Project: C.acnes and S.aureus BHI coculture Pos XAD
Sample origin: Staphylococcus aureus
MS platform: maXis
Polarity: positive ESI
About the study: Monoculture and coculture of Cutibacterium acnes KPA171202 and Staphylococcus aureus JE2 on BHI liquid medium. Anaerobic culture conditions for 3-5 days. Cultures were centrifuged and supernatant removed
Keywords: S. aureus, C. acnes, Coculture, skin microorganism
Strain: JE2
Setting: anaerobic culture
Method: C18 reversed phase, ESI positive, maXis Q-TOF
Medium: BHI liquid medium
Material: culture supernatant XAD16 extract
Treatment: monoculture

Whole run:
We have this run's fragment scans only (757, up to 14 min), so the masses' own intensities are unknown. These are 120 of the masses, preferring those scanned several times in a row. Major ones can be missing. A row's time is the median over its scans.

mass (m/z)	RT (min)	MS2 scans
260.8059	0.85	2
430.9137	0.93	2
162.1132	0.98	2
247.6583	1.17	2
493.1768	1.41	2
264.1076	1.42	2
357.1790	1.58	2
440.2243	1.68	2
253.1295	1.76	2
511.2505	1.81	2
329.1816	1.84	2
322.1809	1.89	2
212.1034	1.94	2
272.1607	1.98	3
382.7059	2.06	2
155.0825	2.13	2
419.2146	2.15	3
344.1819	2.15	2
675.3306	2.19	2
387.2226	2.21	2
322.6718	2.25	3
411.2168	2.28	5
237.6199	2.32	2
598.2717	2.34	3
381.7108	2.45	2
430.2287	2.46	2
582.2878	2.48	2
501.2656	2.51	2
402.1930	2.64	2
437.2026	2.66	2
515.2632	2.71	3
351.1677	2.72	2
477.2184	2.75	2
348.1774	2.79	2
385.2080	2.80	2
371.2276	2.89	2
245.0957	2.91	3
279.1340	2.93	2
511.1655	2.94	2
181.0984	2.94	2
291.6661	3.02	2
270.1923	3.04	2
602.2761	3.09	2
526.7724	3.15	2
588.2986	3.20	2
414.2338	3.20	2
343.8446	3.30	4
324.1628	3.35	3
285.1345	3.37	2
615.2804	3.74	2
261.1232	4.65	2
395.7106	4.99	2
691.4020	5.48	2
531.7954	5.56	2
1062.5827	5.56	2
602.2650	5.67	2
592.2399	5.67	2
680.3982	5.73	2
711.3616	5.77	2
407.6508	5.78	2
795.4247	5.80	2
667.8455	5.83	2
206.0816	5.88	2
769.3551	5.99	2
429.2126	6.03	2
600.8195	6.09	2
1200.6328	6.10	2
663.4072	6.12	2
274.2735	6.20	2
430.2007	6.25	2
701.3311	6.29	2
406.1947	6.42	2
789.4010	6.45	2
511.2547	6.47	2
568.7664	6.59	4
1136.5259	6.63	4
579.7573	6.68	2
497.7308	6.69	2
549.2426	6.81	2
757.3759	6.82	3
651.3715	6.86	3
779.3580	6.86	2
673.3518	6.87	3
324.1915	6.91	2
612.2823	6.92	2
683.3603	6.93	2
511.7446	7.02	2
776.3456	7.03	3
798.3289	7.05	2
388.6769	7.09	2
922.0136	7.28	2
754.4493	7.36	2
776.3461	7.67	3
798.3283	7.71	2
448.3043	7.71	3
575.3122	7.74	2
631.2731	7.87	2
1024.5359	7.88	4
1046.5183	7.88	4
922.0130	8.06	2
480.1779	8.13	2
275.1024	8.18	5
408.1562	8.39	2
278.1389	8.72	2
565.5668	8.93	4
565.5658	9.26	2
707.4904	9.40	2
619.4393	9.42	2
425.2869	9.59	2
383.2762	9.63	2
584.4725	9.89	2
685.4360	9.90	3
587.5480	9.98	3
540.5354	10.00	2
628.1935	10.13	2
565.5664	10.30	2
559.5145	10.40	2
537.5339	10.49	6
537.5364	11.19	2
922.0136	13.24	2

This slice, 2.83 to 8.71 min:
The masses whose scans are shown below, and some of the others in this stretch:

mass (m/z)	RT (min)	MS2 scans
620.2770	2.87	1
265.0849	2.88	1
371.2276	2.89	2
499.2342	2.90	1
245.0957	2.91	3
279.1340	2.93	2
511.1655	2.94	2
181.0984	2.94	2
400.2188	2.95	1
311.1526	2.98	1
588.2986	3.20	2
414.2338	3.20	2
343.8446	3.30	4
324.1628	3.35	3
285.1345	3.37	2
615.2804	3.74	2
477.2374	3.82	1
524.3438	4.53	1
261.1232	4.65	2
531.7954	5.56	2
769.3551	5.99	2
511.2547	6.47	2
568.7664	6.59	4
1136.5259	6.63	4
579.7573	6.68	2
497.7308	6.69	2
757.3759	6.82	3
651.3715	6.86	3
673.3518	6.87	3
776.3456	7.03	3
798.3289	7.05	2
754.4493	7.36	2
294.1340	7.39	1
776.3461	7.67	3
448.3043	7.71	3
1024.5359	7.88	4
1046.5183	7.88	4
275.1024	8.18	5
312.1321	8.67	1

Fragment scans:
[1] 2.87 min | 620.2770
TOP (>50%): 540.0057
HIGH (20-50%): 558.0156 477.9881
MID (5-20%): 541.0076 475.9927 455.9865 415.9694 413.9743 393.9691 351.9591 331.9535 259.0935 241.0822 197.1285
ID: The ion is C25H42N5O13+. A better scan would help confirm this. Much of the strong signal is not assigned to this ion.

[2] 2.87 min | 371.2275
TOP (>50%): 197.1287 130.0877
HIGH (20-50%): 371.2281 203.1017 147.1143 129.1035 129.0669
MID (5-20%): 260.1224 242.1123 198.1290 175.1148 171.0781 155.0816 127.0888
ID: C17H31N4O5+; most likely C17H30N4O5 as [M+H]+. No structure assigned.
Fragment ions:
- 371.2281: C17H31N4O5+ precursor
- 198.1290: C14H16N+
- 197.1287: C10H17N2O2+ (loss of C7H14N2O3)
- 171.0781: C7H11N2O3+
- 155.0816: C7H11N2O2+
- 147.1143: C6H15N2O2+
- 130.0877: C6H12NO2+
- 129.1035: C6H13N2O+
- 129.0669: C5H9N2O2+
Structure candidates for C17H30N4O5 [M+H]+, most likely first:
- Pyroglutamylisoleucyllysine, CCC(C)C(NC(=O)C1CCC(=O)N1)C(=O)NC(CCCCN)C(=O)O 11%
- PyroGlu-Leu-Lys, CC(C)CC(NC(=O)C1CCC(=O)N1)C(=O)NC(CCCCN)C(=O)O 11%
- not listed 78%

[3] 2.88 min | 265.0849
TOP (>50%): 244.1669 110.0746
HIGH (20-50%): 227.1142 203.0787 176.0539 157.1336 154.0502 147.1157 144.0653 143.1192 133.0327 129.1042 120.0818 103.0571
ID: The ion is C9H17N2O5S+. A better scan would help confirm this.

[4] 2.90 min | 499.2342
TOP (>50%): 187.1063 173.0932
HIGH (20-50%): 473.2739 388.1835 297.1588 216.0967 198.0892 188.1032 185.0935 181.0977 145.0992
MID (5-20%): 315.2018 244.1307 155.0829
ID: Unassigned.

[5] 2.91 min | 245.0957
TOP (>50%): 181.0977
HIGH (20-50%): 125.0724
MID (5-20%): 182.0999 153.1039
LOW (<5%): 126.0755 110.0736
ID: Tentatively Cyclo(L-Pro-OMet), C[S+]([O-])CCC1NC(=O)C2CCCN2C1=O or a related isomer (C10H16N2O3S, [M+H]+).
Fragment ions:
- 181.0977: C9H13N2O2+ (loss of CH4OS)
- 153.1039: C8H13N2O+ (loss of C2H4O2S)
- 125.0724: C6H9N2O+ (loss of C4H8O2S)

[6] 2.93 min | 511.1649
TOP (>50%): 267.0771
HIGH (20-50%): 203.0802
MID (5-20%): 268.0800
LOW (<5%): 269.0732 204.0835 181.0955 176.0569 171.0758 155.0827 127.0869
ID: Appears at about the same time as scan 5, and the two masses fit one molecule, C10H16N2O3S, as [M+H]+ there and [2M+Na]+ here. So this ion is probably C20H32N4NaO6S2+.
Fragment ions:
- 203.0802: C9H12N2NaO2+

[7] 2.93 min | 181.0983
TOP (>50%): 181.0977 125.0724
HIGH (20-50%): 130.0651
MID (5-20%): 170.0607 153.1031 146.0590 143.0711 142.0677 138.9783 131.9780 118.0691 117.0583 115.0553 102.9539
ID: Small ions: 125.0724 C6H9N2O+, 115.0553 C9H7+.

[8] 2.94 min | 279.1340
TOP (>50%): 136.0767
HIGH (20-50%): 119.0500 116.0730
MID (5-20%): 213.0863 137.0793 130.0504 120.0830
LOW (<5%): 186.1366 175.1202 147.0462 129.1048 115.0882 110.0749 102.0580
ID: Tentatively tyrosyl-proline, NC(Cc1ccc(O)cc1)C(=O)N1CCCC1C(=O)O or a related isomer (C14H18N2O4, [M+H]+). Class: Carboxylic acids and derivatives. A better scan would help confirm this.
Fragment ions:
- 136.0767: C8H10NO+ (loss of C6H9NO3)
- 130.0504: C5H8NO3+ (loss of C9H11NO)
- 119.0500: C8H7O+ (loss of C6H12N2O3)
- 115.0882: C5H11N2O+ (loss of C9H8O3)
Structure candidates for C14H18N2O4 [M+H]+, most likely first:
- tyrosyl-proline, NC(Cc1ccc(O)cc1)C(=O)N1CCCC1C(=O)O 35%
- not listed 65%

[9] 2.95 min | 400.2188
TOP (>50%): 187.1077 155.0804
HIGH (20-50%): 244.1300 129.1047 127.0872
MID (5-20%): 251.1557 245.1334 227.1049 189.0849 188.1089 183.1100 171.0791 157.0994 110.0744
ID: C17H30N5O6+; most likely C17H29N5O6 as [M+H]+. No structure assigned.
Fragment ions:
- 244.1300: C10H18N3O4+ (loss of C7H12N2O2)
- 227.1049: C10H15N2O4+ (loss of C7H15N3O2)
- 183.1100: C4H15N4O4+
- 171.0791: C10H9N3+•
- 155.0804: C5H9N5O+•
- 127.0872: C6H11N2O+

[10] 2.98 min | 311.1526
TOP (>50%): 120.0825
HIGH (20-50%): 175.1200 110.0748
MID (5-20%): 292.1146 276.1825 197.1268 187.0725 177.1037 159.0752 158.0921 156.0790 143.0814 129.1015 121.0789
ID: No confident match or formula.

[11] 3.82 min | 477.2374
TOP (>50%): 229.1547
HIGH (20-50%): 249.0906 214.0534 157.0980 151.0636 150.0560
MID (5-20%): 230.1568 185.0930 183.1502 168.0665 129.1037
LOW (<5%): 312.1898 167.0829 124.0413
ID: C20H37N4O7S+; most likely C20H36N4O7S as [M+H]+. No structure assigned.
Fragment ions:
- 249.0906: C9H17N2O4S+
- 229.1547: C11H21N2O3+
- 214.0534: C9H12NO3S+
- 185.0930: C8H13N2O3+
- 183.1502: C10H19N2O+
- 168.0665: C8H10NO3+
- 167.0829: C8H11N2O2+
- 157.0980: C7H13N2O2+
- 151.0636: C8H9NO2+•
- 150.0560: C8H8NO2+
- 129.1037: C6H13N2O+
Structure candidates for C20H36N4O7S [M+H]+, most likely first:
- CCC(C)C(NC(=O)C1CCCN1C(=O)C(CCS(C)=O)NC(=O)C(N)C(C)O)C(=O)O (in silico) 8%
- CC(C)CC(NC(=O)C1CCCN1C(=O)C(CCS(C)=O)NC(=O)C(N)C(C)O)C(=O)O (in silico) 3%
- not listed 89%

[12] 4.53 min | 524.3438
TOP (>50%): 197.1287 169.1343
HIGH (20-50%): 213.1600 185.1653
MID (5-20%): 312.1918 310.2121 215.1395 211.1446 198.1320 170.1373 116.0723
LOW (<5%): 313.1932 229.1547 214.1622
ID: C26H46N5O6+; most likely C26H45N5O6 as [M+H]+. No structure assigned.
Fragment ions:
- 312.1918: C15H26N3O4+
- 215.1395: C10H19N2O3+
- 213.1600: C11H21N2O2+
- 211.1446: C11H19N2O2+
- 197.1287: C10H17N2O2+
- 185.1653: C10H21N2O+
- 169.1343: C9H17N2O+
- 116.0723: C5H10NO2+
Structure candidates for C26H45N5O6 [M+H]+, most likely first:
- CC(C)CC(NC(=O)C(N)C(C)C)C(=O)N1CCCC1C(=O)NC(C(=O)N1CCCC1C(=O)O)C(C)C 45%
- CCC(C)C(NC(=O)C(N)C(C)C)C(=O)N1CCCC1C(=O)NC(C(=O)N1CCCC1C(=O)O)C(C)C (in silico) 5%
- not listed 50%

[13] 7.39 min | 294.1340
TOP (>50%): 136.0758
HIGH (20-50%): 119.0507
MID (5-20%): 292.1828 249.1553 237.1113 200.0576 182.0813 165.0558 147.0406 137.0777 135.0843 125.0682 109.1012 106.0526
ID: C15H20NO5+; most likely C15H19NO5 as [M+H]+. No structure assigned. Class: Carboxylic acids and derivatives.
Fragment ions:
- 200.0576: C8H10NO5+ (loss of C7H10)
- 182.0813: C9H12NO3+ (loss of C6H8O2)
- 165.0558: C9H9O3+ (loss of C6H11NO2)
- 136.0758: C8H10NO+ (loss of C7H10O4)
- 119.0507: C8H7O+ (loss of C7H13NO4)
- 109.1012: C8H13+ (loss of C7H7NO5)
Structure candidates for C15H19NO5 [M+H]+, most likely first:
- CC(=O)CCCC(=O)NC(Cc1ccc(O)cc1)C(=O)O (in silico) 17%
- not listed 83%

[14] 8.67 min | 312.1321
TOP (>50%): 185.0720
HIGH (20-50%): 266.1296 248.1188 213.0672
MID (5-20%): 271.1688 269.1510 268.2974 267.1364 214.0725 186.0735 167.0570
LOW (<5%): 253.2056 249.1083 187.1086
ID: C17H18N3O3+; most likely C17H17N3O3 as [M+H]+. No structure assigned.
Fragment ions:
- 267.1364: C16H17N3O+•
- 266.1296: C16H16N3O+ (loss of CH2O2)
- 248.1188: C16H14N3+ (loss of CH2O2 + H2O)
- 213.0672: C12H9N2O2+ (loss of C5H9NO)
- 185.0720: C11H9N2O+ (loss of C6H9NO2)
Structure candidates for C17H17N3O3 [M+H]+, most likely first:
- CC(C)C(NC(=O)c1cc2c(cn1)[nH]c1ccccc12)C(=O)O 31%
- CC(C)C(NC(=O)c1nccc2c1[nH]c1ccccc12)C(=O)O (in silico) 9%
- not listed 60%

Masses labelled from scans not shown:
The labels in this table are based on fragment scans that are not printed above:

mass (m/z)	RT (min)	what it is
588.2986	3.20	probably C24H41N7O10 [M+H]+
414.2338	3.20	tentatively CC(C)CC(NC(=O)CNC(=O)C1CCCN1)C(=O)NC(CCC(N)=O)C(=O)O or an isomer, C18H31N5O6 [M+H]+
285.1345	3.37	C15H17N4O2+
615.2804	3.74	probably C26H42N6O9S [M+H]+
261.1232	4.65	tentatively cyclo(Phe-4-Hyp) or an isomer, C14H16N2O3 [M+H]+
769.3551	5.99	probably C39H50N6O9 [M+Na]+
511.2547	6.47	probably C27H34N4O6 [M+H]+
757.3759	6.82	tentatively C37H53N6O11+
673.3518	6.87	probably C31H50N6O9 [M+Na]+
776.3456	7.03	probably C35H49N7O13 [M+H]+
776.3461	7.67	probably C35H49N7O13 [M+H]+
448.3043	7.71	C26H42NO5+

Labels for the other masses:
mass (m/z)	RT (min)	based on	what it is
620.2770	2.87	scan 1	probably C25H42N5O13+ (the spectrum may be mixed)
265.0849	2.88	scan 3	probably C9H17N2O5S+
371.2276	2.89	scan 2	probably C17H30N4O5 [M+H]+
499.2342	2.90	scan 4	unknown
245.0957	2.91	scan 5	tentatively Cyclo(L-Pro-OMet) or an isomer, C10H16N2O3S [M+H]+
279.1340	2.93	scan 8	tentatively tyrosyl-proline or an isomer, C14H18N2O4 [M+H]+
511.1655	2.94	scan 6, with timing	probably [2M+Na]+ of the molecule that gives 245.0957 (tentatively Cyclo(L-Pro-OMet) or an isomer)
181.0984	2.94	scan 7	unknown
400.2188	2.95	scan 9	probably C17H29N5O6 [M+H]+
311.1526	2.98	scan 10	unknown
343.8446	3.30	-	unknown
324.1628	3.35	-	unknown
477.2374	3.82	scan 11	probably C20H36N4O7S [M+H]+
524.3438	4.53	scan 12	probably C26H45N5O6 [M+H]+
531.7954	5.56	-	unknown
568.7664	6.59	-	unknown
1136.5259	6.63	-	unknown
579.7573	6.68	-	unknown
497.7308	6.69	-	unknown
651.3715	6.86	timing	probably [M+H]+ of the molecule that gives 673.3518 (C31H50N6O9)
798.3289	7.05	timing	probably [M+Na]+ of the molecule that gives 776.3456 (C35H49N7O13)
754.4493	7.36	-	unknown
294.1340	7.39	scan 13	probably C15H19NO5 [M+H]+
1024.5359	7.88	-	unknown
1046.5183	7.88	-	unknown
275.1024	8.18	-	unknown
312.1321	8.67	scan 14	probably C17H17N3O3 [M+H]+

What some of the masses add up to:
- At 2.91 min, 2 masses probably come from one molecule, tentatively Cyclo(L-Pro-OMet) or an isomer (C10H16N2O3S): 245.0957 [M+H]+ and 511.1655 [2M+Na]+.
- At 6.87 min, 2 masses probably come from one molecule, C31H50N6O9: 673.3518 [M+Na]+ and 651.3715 [M+H]+.
- At 7.03 min, 2 masses probably come from one molecule, C35H49N7O13: 776.3456 [M+H]+ and 798.3289 [M+Na]+.